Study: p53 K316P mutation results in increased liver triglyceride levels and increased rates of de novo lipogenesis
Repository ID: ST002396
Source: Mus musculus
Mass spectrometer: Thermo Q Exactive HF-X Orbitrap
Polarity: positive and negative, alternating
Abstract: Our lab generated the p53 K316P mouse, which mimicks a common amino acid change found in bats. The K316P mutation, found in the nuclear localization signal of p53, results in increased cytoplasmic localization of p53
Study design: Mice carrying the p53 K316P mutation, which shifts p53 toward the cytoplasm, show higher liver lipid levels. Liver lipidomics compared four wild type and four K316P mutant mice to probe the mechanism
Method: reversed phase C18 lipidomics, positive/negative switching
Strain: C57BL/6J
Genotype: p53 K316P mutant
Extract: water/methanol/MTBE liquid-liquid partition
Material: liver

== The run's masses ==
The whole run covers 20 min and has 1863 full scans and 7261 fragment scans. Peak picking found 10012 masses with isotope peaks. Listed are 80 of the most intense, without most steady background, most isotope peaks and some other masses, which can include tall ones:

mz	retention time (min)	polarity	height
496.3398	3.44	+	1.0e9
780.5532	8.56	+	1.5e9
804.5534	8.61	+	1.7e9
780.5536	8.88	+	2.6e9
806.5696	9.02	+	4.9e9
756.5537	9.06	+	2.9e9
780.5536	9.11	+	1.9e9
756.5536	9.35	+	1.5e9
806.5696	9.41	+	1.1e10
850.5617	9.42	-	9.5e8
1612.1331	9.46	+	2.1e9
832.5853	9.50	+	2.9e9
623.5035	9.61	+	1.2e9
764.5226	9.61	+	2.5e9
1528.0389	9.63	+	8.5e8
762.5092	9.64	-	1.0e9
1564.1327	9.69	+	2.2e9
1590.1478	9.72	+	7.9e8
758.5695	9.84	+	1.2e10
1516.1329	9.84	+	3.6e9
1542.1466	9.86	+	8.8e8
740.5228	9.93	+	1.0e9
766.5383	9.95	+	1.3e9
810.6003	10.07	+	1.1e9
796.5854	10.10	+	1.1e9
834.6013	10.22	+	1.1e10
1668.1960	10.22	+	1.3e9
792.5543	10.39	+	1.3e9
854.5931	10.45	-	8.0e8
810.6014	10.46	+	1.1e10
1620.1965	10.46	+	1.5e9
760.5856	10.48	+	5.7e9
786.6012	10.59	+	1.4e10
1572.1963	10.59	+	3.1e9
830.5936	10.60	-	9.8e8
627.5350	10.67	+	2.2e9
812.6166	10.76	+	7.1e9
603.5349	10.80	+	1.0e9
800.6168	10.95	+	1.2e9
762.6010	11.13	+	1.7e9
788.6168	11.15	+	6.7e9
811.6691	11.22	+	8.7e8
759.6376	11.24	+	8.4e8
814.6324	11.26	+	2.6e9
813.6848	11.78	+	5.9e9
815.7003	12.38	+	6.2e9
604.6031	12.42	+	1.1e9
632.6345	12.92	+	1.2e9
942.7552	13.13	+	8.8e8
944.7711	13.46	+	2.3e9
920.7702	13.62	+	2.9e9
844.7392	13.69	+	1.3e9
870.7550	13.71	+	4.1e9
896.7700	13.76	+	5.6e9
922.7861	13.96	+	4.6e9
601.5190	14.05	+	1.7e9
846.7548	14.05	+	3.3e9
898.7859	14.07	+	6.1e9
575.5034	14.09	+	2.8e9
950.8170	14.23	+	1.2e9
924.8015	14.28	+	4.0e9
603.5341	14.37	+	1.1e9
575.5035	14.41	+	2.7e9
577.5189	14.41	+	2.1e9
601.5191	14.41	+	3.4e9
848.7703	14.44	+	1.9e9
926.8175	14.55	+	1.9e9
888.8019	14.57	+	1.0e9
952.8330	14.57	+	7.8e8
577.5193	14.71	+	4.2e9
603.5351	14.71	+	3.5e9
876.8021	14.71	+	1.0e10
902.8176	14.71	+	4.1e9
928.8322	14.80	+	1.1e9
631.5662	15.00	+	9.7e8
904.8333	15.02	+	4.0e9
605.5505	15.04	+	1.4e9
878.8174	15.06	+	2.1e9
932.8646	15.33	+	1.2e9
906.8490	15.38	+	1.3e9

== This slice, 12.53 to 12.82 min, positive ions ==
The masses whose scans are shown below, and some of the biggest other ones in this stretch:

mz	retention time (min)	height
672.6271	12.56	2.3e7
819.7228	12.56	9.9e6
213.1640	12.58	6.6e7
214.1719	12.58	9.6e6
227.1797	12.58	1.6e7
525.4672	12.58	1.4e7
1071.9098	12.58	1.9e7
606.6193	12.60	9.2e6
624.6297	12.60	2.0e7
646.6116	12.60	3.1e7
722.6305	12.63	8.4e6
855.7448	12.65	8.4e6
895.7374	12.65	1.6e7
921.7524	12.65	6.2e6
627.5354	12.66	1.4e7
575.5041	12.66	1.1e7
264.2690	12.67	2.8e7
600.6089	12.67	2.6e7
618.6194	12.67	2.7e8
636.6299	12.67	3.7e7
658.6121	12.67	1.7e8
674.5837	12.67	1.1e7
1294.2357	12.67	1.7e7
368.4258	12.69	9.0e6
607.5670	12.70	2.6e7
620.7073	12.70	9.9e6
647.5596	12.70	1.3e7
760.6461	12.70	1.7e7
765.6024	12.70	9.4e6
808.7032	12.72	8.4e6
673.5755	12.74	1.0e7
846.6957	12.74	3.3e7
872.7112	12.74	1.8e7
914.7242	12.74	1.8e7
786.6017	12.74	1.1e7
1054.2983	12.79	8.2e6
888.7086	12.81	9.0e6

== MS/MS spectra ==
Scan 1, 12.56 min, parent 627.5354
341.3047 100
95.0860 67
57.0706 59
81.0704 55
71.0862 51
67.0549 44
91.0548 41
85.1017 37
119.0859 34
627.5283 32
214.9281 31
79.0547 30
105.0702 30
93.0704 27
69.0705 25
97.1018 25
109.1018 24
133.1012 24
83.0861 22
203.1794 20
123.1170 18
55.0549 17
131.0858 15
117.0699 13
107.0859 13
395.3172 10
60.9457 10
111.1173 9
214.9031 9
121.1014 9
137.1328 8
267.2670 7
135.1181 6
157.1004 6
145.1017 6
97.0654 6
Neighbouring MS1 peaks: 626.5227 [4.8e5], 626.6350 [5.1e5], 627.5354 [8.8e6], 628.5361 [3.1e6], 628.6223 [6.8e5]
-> Tentative composition C41H71O4+.
Fragment ions: 55.0549 = C4H7+; 57.0706 = C4H9+; 67.0549 = C5H7+; 69.0705 = C5H9+; 71.0862 = C5H11+; 79.0547 = C6H7+; 81.0704 = C6H9+; 83.0861 = C6H11+; 85.1017 = C6H13+; 91.0548 = C7H7+; 93.0704 = C7H9+; 95.0860 = C7H11+; 97.0654 = C6H9O+; 97.1018 = C7H13+; 105.0702 = C8H9+; 107.0859 = C8H11+; 109.1018 = C8H13+; 111.1173 = C8H15+; 117.0699 = C9H9+; 119.0859 = C9H11+; 121.1014 = C9H13+; 123.1170 = C9H15+; 131.0858 = C10H11+; 133.1012 = C10H13+; 135.1181 = C10H15+; 137.1328 = C10H17+; 145.1017 = C11H13+; 203.1794 = C15H23+; 341.3047 = C21H41O3+; 395.3172 = C24H43O4+

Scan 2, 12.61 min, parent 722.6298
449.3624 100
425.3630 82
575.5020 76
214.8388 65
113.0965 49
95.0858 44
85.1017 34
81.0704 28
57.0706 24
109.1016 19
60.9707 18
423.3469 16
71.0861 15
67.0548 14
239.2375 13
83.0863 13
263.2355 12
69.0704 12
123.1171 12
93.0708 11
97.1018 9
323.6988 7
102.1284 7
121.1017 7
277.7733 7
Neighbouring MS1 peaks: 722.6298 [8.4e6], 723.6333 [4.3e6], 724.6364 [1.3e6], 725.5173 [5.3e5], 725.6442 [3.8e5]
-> [M+NH4]+ of TG 41:2, C44H80O6 (rule-based lipid annotation).
Fragment ions: 57.0706 = C4H9+; 67.0548 = C5H7+; 69.0704 = C5H9+; 71.0861 = C5H11+; 81.0704 = C6H9+; 83.0863 = C6H11+; 85.1017 = C6H13+; 93.0708 = C7H9+; 95.0858 = C7H11+; 97.1018 = C7H13+; 102.1284 = C6H16N+; 109.1016 = C8H13+; 113.0965 = C7H13O+; 121.1017 = C9H13+; 123.1171 = C9H15+; 239.2375 = C16H31O+; 423.3469 = C26H47O4+; 425.3630 = C26H49O4+; 449.3624 = C28H49O4+

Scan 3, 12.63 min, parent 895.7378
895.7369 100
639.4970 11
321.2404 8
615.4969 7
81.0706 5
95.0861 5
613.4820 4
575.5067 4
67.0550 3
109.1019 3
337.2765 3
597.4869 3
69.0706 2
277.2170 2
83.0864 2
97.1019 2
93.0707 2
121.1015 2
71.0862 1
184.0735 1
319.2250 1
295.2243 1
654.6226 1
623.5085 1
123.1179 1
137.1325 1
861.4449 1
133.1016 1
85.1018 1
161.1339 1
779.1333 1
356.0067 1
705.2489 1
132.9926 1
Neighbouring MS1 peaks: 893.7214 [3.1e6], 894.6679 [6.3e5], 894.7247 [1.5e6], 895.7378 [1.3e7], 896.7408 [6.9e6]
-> Tentative composition C55H100NaO7+.
Fragment ions: 67.0550 = C5H7+; 69.0706 = C5H9+; 71.0862 = C5H11+; 81.0706 = C6H9+; 83.0864 = C6H11+; 85.1018 = C6H13+; 93.0707 = C7H9+; 95.0861 = C7H11+; 97.1019 = C7H13+; 109.1019 = C8H13+; 121.1015 = C9H13+; 123.1179 = C9H15+; 133.1016 = C10H13+; 137.1325 = C10H17+; 161.1339 = C12H17+; 277.2170 = C18H29O2+; 295.2243 = C16H32NaO3+; 319.2250 = C18H32NaO3+; 321.2404 = C18H34NaO3+; 575.5067 = C37H67O4+; 597.4869 = C37H66NaO4+; 613.4820 = C37H66NaO5+; 615.4969 = C37H68NaO5+; 639.4970 = C39H68NaO5+; 895.7369 = precursor

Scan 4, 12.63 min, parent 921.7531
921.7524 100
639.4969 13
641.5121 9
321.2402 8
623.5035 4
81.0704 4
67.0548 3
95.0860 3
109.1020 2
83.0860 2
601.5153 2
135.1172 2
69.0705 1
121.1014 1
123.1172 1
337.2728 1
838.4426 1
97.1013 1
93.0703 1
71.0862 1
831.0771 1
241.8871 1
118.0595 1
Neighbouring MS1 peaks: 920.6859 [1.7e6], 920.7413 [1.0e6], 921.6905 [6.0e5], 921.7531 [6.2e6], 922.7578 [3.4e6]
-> Tentative composition C57H102NaO7+.
Fragment ions: 67.0548 = C5H7+; 69.0705 = C5H9+; 71.0862 = C5H11+; 81.0704 = C6H9+; 83.0860 = C6H11+; 93.0703 = C7H9+; 95.0860 = C7H11+; 97.1013 = C7H13+; 109.1020 = C8H13+; 121.1014 = C9H13+; 123.1172 = C9H15+; 135.1172 = C10H15+; 321.2402 = C18H34NaO3+; 337.2728 = C19H38NaO3+; 639.4969 = C39H68NaO5+; 641.5121 = C39H70NaO5+; 921.7524 = precursor

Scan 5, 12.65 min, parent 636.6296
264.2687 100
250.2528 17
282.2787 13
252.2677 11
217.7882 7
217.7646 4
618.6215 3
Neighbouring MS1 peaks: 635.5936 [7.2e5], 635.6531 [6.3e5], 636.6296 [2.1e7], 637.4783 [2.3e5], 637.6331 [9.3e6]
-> Fragments are those of a ceramide. Mass fits Cer 18:1;O2/23:0, C41H81NO3, as [M+H]+.
Fragment ions: 250.2528 = C17H32N+; 264.2687 = C18H34N+

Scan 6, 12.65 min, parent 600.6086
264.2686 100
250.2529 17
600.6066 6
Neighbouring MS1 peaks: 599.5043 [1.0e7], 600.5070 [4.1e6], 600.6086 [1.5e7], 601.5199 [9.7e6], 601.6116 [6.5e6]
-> Tentative composition C41H78NO+. This ion alone may not settle the call.
Fragment ions: 250.2529 = C17H32N+; 264.2686 = C18H34N+; 600.6066 = precursor

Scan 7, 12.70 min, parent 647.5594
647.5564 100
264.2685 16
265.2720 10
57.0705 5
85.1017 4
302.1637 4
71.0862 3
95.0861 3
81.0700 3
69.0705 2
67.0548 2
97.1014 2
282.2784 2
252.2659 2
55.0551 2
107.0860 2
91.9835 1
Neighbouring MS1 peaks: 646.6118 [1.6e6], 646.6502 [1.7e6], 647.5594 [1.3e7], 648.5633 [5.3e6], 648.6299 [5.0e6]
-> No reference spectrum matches. No formula scored well. Small ions: 107.0860 C8H11+, 97.1014 C7H13+, 95.0861 C7H11+, 85.1017 C6H13+, 81.0700 C6H9+, 71.0862 C5H11+, 69.0705 C5H9+, 67.0548 C5H7+, 57.0705 C4H9+, 55.0551 C4H7+.

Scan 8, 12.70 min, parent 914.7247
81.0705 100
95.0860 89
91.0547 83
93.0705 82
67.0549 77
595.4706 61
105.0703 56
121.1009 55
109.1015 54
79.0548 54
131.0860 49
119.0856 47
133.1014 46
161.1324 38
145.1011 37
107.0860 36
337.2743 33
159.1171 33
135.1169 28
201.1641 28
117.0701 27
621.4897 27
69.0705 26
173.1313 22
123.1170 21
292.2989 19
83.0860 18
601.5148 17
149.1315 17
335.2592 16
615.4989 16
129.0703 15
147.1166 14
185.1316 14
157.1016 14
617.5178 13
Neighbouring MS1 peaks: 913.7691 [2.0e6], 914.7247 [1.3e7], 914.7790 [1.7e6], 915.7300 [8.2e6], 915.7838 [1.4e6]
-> Level 3: TG 56:11 | C59H92O6 | [M+NH4]+.
Fragment ions: 67.0549 = C5H7+; 69.0705 = C5H9+; 79.0548 = C6H7+; 81.0705 = C6H9+; 83.0860 = C6H11+; 91.0547 = C7H7+; 93.0705 = C7H9+; 95.0860 = C7H11+; 105.0703 = C8H9+; 107.0860 = C8H11+; 109.1015 = C8H13+; 117.0701 = C9H9+; 119.0856 = C9H11+; 121.1009 = C9H13+; 123.1170 = C9H15+; 129.0703 = C10H9+; 131.0860 = C10H11+; 133.1014 = C10H13+; 135.1169 = C10H15+; 145.1011 = C11H13+; 147.1166 = C11H15+; 157.1016 = C12H13+; 159.1171 = C12H15+; 161.1324 = C12H17+; 201.1641 = C15H21+; 335.2592 = C21H35O3+; 337.2743 = C21H37O3+; 615.4989 = C39H67O5+; 617.5178 = C39H69O5+; 621.4897 = C41H65O4+

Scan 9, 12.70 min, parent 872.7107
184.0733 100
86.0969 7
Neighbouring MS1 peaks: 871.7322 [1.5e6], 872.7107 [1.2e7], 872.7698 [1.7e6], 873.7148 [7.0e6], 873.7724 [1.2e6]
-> Fragments are those of a phosphatidylcholine. Mass fits PC 42:1, C50H98NO8P, as [M+H]+.
Fragment ions: 86.0969 = C5H12N+; 184.0733 = C5H15NO4P+

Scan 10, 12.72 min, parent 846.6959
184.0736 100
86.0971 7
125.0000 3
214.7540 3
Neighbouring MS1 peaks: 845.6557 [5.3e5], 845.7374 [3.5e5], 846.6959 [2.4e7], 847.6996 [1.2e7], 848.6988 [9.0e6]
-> Level 3: PC 40:0 | C48H96NO8P | [M+H]+. Sum composition; the individual chains are not resolved.
Fragment ions: 86.0971 = C5H12N+; 184.0736 = C5H15NO4P+

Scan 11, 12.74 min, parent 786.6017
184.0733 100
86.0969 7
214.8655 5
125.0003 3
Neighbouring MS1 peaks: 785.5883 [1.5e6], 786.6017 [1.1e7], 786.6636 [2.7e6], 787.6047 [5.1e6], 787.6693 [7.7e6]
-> [M+H]+ of PC 36:2, C44H84NO8P (rule-based lipid annotation).
Fragment ions: 86.0969 = C5H12N+; 184.0733 = C5H15NO4P+

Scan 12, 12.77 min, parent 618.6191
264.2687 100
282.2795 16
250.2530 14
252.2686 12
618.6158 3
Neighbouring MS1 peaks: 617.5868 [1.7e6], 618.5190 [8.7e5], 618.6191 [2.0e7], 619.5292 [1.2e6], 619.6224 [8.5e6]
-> Comes out with scan 5, and together they fit one molecule, C41H81NO3, as [M+H]+ there and [M+H-H2O]+ here. ceramide; Cer 18:1;O2/23:0; C41H81NO3; [M+H-H2O]+.
Fragment ions: 250.2530 = C17H32N+; 252.2686 = C17H34N+; 264.2687 = C18H34N+; 282.2795 = C18H36NO+; 618.6158 = precursor

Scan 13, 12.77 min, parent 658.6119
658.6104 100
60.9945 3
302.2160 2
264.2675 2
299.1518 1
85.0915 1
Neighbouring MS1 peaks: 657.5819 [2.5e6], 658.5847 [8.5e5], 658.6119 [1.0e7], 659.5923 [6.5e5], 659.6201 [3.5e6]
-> Appears at about the same time as scan 5, and the two masses fit one molecule, C41H81NO3, as [M+H]+ there and [M+Na]+ here. The ion is then C41H81NNaO3+.

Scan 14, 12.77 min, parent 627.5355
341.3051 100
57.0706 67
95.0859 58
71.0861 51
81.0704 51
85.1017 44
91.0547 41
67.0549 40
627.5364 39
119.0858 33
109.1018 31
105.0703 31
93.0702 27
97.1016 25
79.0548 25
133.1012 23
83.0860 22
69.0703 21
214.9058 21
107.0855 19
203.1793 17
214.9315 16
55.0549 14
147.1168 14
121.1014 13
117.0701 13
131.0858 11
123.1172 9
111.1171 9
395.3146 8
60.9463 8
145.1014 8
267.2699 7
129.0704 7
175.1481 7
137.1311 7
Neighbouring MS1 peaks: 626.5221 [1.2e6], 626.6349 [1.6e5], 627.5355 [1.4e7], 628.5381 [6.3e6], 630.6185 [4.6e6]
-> Tentative composition C41H71O4+.
Fragment ions: 55.0549 = C4H7+; 57.0706 = C4H9+; 67.0549 = C5H7+; 69.0703 = C5H9+; 71.0861 = C5H11+; 79.0548 = C6H7+; 81.0704 = C6H9+; 83.0860 = C6H11+; 85.1017 = C6H13+; 91.0547 = C7H7+; 93.0702 = C7H9+; 95.0859 = C7H11+; 97.1016 = C7H13+; 105.0703 = C8H9+; 107.0855 = C8H11+; 109.1018 = C8H13+; 111.1171 = C8H15+; 117.0701 = C9H9+; 119.0858 = C9H11+; 121.1014 = C9H13+; 123.1172 = C9H15+; 129.0704 = C10H9+; 131.0858 = C10H11+; 133.1012 = C10H13+; 145.1014 = C11H13+; 147.1168 = C11H15+; 175.1481 = C13H19+; 203.1793 = C15H23+; 267.2699 = C18H35O+; 341.3051 = C21H41O3+; 627.5364 = precursor

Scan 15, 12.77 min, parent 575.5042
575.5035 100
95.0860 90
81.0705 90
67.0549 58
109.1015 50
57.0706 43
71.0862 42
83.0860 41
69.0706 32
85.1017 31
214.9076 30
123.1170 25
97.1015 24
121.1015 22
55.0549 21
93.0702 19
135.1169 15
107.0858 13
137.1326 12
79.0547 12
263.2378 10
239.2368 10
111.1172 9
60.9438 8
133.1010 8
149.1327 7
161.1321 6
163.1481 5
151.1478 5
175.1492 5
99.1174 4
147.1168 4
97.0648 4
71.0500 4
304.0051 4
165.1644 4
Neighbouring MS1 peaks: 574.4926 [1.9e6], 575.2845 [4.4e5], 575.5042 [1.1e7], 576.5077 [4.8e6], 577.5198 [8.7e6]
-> Composition C37H67O4+; not identified further. Class: Glycerolipids.
Fragment ions: 55.0549 = C4H7+; 57.0706 = C4H9+; 67.0549 = C5H7+; 69.0706 = C5H9+; 71.0500 = C4H7O+; 71.0862 = C5H11+; 79.0547 = C6H7+; 81.0705 = C6H9+; 83.0860 = C6H11+; 85.1017 = C6H13+; 93.0702 = C7H9+; 95.0860 = C7H11+; 97.0648 = C6H9O+; 97.1015 = C7H13+; 99.1174 = C7H15+; 107.0858 = C8H11+; 109.1015 = C8H13+; 111.1172 = C8H15+; 121.1015 = C9H13+; 123.1170 = C9H15+; 133.1010 = C10H13+; 135.1169 = C10H15+; 137.1326 = C10H17+; 147.1168 = C11H15+; 149.1327 = C11H17+; 151.1478 = C11H19+; 161.1321 = C12H17+; 163.1481 = C12H19+; 165.1644 = C12H21+; 175.1492 = C13H19+; 239.2368 = C16H31O+; 263.2378 = C18H31O+; 575.5035 = precursor

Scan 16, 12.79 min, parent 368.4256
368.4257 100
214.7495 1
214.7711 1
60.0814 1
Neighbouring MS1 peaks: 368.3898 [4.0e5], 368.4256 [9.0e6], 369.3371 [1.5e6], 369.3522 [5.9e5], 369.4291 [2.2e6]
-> Tentative composition C25H54N+. A better scan would help confirm this.

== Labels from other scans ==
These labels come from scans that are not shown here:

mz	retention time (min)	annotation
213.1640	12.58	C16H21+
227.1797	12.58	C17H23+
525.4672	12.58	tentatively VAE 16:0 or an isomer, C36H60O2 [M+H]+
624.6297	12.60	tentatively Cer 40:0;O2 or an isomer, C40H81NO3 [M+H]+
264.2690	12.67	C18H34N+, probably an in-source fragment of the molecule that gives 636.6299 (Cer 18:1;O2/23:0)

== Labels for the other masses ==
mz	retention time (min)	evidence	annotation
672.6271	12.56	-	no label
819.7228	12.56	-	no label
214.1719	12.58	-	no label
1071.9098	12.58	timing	probably [2M+Na]+ of the molecule that gives 525.4672 (tentatively VAE 16:0 or an isomer)
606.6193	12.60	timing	probably [M+H-H2O]+ of the molecule that gives 624.6297 (tentatively Cer 40:0;O2 or an isomer)
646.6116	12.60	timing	probably [M+Na]+ of the molecule that gives 624.6297 (tentatively Cer 40:0;O2 or an isomer)
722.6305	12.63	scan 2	TG 41:2, C44H80O6 [M+NH4]+
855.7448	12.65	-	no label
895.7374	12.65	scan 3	tentatively C55H100NaO7+
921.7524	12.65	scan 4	tentatively C57H102NaO7+
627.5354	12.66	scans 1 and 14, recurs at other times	tentatively C41H71O4+ (perhaps background, or a peak's tail)
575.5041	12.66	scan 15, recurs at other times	C37H67O4+ (perhaps background, or a peak's tail)
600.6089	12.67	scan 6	tentatively C41H78NO+
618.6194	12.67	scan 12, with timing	probably [M+H-H2O]+ of the molecule that gives 636.6299 (Cer 18:1;O2/23:0)
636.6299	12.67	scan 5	Cer 18:1;O2/23:0, C41H81NO3 [M+H]+
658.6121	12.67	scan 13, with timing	probably [M+Na]+ of the molecule that gives 636.6299 (Cer 18:1;O2/23:0)
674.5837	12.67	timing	probably [M+K]+ of the molecule that gives 636.6299 (Cer 18:1;O2/23:0)
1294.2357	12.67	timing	probably [2M+Na]+ of the molecule that gives 636.6299 (Cer 18:1;O2/23:0)
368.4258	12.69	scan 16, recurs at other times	tentatively C25H54N+ (perhaps background, or a peak's tail)
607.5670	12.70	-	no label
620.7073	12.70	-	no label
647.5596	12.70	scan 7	no label
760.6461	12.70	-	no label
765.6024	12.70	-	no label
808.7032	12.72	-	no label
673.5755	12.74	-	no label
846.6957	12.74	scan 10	PC 40:0, C48H96NO8P [M+H]+
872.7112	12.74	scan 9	PC 42:1, C50H98NO8P [M+H]+
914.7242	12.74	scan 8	TG 56:11, C59H92O6 [M+NH4]+
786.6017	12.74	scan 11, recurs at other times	PC 36:2, C44H84NO8P [M+H]+ (perhaps background, or a peak's tail)
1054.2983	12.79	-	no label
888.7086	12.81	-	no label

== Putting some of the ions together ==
- At 12.58 min, 2 masses probably come from one molecule, tentatively VAE 16:0 or an isomer (C36H60O2): 525.4672 [M+H]+ and 1071.9098 [2M+Na]+.
- At 12.60 min, 3 masses probably come from one molecule, tentatively Cer 40:0;O2 or an isomer (C40H81NO3): 624.6297 [M+H]+, 646.6116 [M+Na]+ and 606.6193 [M+H-H2O]+.
- At 12.67 min, 6 masses probably come from one molecule, Cer 18:1;O2/23:0 (C41H81NO3): 636.6299 [M+H]+, 658.6121 [M+Na]+, 674.5837 [M+K]+, 618.6194 [M+H-H2O]+, 1294.2357 [2M+Na]+ and 264.2690 fragment.